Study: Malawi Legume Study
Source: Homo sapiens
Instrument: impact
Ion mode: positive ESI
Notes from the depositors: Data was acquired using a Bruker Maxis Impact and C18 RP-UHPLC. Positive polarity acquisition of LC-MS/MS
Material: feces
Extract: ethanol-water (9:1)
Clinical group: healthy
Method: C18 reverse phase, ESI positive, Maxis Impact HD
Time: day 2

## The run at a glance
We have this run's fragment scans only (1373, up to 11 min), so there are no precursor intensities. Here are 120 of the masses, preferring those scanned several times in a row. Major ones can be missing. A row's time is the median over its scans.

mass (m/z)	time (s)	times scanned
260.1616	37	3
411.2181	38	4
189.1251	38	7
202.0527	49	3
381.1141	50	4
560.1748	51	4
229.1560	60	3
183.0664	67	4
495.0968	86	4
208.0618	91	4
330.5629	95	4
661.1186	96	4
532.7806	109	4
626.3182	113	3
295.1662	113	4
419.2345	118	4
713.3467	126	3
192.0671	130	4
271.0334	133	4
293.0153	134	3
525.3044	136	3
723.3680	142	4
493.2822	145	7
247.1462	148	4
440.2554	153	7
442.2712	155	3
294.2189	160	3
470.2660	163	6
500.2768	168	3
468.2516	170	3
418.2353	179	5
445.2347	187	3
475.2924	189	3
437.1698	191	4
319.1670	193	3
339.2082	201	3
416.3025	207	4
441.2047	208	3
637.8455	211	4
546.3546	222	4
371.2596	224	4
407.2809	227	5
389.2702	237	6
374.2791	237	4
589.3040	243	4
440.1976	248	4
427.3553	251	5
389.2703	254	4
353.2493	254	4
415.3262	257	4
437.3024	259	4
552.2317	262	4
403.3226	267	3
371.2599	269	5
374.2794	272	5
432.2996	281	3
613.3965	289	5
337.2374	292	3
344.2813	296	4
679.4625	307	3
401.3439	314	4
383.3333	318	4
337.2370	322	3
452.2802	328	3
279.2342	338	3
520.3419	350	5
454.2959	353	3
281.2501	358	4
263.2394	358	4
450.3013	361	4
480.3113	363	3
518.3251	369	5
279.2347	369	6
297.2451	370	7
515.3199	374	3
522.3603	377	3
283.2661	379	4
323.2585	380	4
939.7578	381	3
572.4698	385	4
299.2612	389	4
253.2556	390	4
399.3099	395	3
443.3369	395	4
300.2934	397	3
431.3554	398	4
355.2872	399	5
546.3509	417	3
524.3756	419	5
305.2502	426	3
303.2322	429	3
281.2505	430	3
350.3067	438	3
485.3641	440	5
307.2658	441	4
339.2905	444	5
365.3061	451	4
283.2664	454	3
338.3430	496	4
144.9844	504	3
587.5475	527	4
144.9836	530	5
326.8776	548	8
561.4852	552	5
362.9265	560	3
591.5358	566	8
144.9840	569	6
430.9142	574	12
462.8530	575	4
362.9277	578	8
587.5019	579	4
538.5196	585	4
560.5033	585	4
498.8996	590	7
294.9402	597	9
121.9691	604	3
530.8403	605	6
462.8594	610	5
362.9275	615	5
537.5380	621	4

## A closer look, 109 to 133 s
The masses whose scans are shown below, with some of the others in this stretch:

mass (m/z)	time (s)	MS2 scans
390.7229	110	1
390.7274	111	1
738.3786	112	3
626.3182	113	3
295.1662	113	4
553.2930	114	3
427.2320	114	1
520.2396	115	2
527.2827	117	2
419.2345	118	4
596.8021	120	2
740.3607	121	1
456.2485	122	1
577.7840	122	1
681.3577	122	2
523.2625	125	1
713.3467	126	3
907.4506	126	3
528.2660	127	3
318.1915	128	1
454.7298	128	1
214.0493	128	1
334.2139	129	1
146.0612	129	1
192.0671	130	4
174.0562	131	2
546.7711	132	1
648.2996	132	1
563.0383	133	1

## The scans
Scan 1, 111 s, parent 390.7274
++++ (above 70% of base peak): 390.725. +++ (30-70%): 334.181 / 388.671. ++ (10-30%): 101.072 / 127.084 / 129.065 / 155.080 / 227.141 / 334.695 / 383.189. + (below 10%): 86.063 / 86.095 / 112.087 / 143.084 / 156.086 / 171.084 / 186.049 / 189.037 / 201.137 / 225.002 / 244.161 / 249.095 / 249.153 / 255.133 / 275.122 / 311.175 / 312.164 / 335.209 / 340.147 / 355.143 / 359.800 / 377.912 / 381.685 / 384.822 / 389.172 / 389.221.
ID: By mass alone: 101.072 C4H9N2O+, 86.063 C4H8NO+.

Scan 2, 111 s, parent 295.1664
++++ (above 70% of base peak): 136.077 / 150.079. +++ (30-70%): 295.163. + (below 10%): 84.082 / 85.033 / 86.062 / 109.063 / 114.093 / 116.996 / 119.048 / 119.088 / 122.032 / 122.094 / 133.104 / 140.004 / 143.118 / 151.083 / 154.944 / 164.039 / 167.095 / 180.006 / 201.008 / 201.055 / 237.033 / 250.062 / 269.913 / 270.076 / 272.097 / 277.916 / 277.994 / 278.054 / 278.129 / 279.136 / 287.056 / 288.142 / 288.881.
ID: C15H23N2O4+; most likely C15H22N2O4 as [M+H]+. No structure assigned. This scan alone may not settle the call.
Peaks: 84.082 C5H10N+; 86.062 C4H8NO+; 109.063 C2H9N2O3+; 114.093 C6H12NO+; 119.048 C3H7N2O3+; 133.104 C10H13+; 136.077 C8H10NO+; 143.118 C7H15N2O+; 279.136 C14H19N2O4+

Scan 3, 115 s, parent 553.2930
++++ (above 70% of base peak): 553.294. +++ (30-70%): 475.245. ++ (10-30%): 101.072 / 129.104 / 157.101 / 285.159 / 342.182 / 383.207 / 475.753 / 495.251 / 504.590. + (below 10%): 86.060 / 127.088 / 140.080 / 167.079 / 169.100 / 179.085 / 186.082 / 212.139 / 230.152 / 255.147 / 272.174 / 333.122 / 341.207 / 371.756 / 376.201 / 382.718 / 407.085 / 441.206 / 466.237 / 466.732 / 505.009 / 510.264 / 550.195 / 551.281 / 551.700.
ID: Losses from the precursor: C6H6 to 475.245. By mass alone: 101.072 C4H9N2O+, 86.060 C4H8NO+.

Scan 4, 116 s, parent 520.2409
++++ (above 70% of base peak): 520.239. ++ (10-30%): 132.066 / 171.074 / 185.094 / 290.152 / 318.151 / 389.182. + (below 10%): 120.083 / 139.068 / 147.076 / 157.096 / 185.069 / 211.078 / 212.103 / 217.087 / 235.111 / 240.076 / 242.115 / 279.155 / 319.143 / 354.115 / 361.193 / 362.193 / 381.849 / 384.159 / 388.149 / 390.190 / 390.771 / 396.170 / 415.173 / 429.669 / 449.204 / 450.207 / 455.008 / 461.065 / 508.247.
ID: By mass alone: 147.076 C5H11N2O3+, 132.066 C5H10NO3+.

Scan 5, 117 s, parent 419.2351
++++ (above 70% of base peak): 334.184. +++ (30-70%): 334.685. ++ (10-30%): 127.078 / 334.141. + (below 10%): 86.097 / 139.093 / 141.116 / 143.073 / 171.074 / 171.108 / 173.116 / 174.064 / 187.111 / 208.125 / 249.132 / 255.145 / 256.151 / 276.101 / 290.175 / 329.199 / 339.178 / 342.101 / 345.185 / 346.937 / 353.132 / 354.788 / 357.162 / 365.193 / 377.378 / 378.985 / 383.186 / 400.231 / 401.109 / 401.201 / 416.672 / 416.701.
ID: By mass alone: 86.097 C5H12N+.

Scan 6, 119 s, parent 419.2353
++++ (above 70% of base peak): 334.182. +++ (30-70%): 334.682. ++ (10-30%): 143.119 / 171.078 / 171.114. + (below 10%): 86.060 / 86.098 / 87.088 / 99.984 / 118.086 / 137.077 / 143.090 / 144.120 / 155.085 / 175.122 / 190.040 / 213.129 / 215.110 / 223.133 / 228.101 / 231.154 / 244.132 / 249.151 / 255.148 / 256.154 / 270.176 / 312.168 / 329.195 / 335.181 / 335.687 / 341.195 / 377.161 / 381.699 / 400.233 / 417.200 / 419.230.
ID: By mass alone: 86.098 C5H12N+, 86.060 C4H8NO+.

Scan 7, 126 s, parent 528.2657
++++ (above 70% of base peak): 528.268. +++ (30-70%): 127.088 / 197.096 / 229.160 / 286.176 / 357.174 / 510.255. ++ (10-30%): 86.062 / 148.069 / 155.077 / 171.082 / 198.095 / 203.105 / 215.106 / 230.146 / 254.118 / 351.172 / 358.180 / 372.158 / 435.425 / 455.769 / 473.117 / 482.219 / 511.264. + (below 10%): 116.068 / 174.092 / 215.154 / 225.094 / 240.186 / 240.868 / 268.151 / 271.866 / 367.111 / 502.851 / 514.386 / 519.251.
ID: Losses from the precursor: H2O to 510.255. By mass alone: 86.062 C4H8NO+.

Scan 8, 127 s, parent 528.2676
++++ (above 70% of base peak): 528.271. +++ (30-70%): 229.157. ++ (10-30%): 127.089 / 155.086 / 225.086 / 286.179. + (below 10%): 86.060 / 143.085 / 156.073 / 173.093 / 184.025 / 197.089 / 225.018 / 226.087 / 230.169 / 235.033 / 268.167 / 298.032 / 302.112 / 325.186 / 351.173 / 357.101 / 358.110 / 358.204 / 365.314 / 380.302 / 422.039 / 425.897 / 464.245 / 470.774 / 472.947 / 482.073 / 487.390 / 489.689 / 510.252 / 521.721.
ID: Losses from the precursor: C8H13NO5 to 325.186. By mass alone: 86.060 C4H8NO+.

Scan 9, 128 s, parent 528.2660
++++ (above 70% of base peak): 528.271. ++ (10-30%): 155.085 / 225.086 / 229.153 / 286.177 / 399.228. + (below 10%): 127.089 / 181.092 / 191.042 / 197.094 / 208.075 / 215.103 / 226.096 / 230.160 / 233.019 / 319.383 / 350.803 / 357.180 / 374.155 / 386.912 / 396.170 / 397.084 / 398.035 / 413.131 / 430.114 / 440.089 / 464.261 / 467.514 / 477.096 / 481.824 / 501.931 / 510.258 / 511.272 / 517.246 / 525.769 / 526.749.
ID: Losses from the precursor: H2O to 510.258, C5H7NO3 to 399.228. By mass alone: 127.089 C6H11N2O+.

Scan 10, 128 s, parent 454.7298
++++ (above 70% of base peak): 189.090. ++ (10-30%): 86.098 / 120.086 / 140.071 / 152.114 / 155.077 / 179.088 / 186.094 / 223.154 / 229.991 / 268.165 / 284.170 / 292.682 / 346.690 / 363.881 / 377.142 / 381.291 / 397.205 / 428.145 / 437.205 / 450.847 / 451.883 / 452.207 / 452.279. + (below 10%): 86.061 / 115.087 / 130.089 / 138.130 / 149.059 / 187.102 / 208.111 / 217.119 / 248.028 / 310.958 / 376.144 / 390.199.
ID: By mass alone: 138.130 C9H16N+, 115.087 C5H11N2O+, 86.098 C5H12N+, 86.061 C4H8NO+.

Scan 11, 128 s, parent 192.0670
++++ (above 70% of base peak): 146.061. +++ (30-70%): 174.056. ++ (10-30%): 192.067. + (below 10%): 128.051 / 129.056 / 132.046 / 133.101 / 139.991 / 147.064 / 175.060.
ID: Likely (2-oxo-2,3-dihydro-1H-indol-3-yl)acetic acid, O=C(O)CC1C(O)=Nc2ccccc21 (C10H9NO3, [M+H]+). Class: Indoles and derivatives.
Peaks: 128.051 C9H6N+; 146.061 C9H8NO+; 174.056 C10H8NO2+; 192.067 C10H10NO3+ (precursor)
Possible structures for C10H9NO3 [M+H]+ (probability): 0.78 (2-oxo-2,3-dihydro-1H-indol-3-yl)acetic acid, O=C(O)CC1C(O)=Nc2ccccc21; 0.03 4-hydroxy-1,2-dihydroquinoline-2-carboxylic acid, O=C(O)C1C=C(O)c2ccccc2N1; 0.19 not listed

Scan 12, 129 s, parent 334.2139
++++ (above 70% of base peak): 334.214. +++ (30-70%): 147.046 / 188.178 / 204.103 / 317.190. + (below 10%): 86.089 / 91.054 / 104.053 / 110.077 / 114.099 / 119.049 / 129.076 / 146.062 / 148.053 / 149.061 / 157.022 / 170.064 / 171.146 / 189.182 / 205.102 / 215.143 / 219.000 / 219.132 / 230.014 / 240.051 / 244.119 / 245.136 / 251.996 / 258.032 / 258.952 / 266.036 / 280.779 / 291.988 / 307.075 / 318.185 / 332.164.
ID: C18H28N3O3+; most likely C18H27N3O3 as [M+H]+. No structure assigned.
Peaks: 91.054 C7H7+; 119.049 C8H7O+; 146.062 C9H8NO+; 147.046 C9H7O2+; 149.061 C9H9O2+; 188.178 C9H22N3O+; 204.103 C12H14NO2+; 205.102 C16H13+; 215.143 C15H19O+; 317.190 C18H25N2O3+; 318.185 C17H24N3O3+; 334.214 C18H28N3O3+ (precursor)
Possible structures for C18H27N3O3 [M+H]+ (probability): 0.13 CC(=O)NCCCNCCCCNC(=O)C=Cc1ccc(O)cc1 (in silico); 0.87 not listed

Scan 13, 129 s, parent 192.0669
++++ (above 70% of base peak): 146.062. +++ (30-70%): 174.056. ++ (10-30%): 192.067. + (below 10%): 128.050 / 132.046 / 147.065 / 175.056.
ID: Likely (2-oxo-2,3-dihydro-1H-indol-3-yl)acetic acid, O=C(O)CC1C(O)=Nc2ccccc21 (C10H9NO3, [M+H]+). Class: Indoles and derivatives.
Peaks: 128.050 C9H6N+; 146.062 C9H8NO+; 174.056 C10H8NO2+; 192.067 C10H10NO3+ (precursor)
Possible structures for C10H9NO3 [M+H]+ (probability): 0.78 (2-oxo-2,3-dihydro-1H-indol-3-yl)acetic acid, O=C(O)CC1C(O)=Nc2ccccc21; 0.03 4-hydroxy-1,2-dihydroquinoline-2-carboxylic acid, O=C(O)C1C=C(O)c2ccccc2N1; 0.19 not listed

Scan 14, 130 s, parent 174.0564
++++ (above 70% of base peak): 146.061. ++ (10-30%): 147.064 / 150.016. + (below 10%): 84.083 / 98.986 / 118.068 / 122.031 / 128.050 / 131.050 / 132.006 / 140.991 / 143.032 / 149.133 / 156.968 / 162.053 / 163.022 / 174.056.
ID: Elutes with scan 11, and the two masses fit one molecule, C10H9NO3, as [M+H]+ there and [M+H-H2O]+ here. The ion is then C10H8NO2+.
Peaks: 128.050 C9H6N+; 131.050 C9H7O+; 146.061 C9H8NO+; 174.056 C10H8NO2+ (precursor)
Possible structures for C10H7NO2 [M+H]+ (probability): 0.39 2-quinolinecarboxylic acid, O=C(O)c1ccc2ccccc2n1; 0.61 not listed

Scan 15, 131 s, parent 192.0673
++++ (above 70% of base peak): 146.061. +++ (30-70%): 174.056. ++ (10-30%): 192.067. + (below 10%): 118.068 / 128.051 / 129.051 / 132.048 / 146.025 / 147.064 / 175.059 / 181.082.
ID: Likely (2-oxo-2,3-dihydro-1H-indol-3-yl)acetic acid, O=C(O)CC1C(O)=Nc2ccccc21 (C10H9NO3, [M+H]+). Class: Indoles and derivatives.
Peaks: 128.051 C9H6N+; 146.061 C9H8NO+; 174.056 C10H8NO2+; 192.067 C10H10NO3+ (precursor)
Possible structures for C10H9NO3 [M+H]+ (probability): 0.78 (2-oxo-2,3-dihydro-1H-indol-3-yl)acetic acid, O=C(O)CC1C(O)=Nc2ccccc21; 0.03 4-hydroxy-1,2-dihydroquinoline-2-carboxylic acid, O=C(O)C1C=C(O)c2ccccc2N1; 0.19 not listed

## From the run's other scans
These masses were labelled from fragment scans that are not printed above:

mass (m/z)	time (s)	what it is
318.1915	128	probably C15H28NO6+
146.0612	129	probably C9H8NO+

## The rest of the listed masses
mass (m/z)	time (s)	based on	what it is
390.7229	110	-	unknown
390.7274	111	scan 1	unknown
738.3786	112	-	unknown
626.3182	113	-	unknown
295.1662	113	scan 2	probably C15H22N2O4 [M+H]+
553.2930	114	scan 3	unknown
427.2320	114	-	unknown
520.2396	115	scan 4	unknown
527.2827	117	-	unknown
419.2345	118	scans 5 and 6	unknown
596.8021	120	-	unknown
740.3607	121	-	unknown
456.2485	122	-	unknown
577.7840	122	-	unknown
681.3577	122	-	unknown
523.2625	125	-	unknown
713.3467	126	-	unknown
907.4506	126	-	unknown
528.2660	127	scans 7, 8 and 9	unknown
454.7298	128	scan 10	unknown
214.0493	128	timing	probably [M+Na]+ of the molecule that gives 192.0671 (likely (2-oxo-2,3-dihydro-1H-indol-3-yl)acetic acid)
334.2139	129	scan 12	probably C18H27N3O3 [M+H]+
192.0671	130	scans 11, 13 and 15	likely (2-oxo-2,3-dihydro-1H-indol-3-yl)acetic acid, C10H9NO3 [M+H]+
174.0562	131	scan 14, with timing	probably [M+H-H2O]+ of the molecule that gives 192.0671 (likely (2-oxo-2,3-dihydro-1H-indol-3-yl)acetic acid)
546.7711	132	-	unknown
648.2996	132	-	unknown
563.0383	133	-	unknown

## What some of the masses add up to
- At 130 s, 3 masses probably come from one molecule, likely (2-oxo-2,3-dihydro-1H-indol-3-yl)acetic acid (C10H9NO3): 192.0671 [M+H]+, 214.0493 [M+Na]+ and 174.0562 [M+H-H2O]+.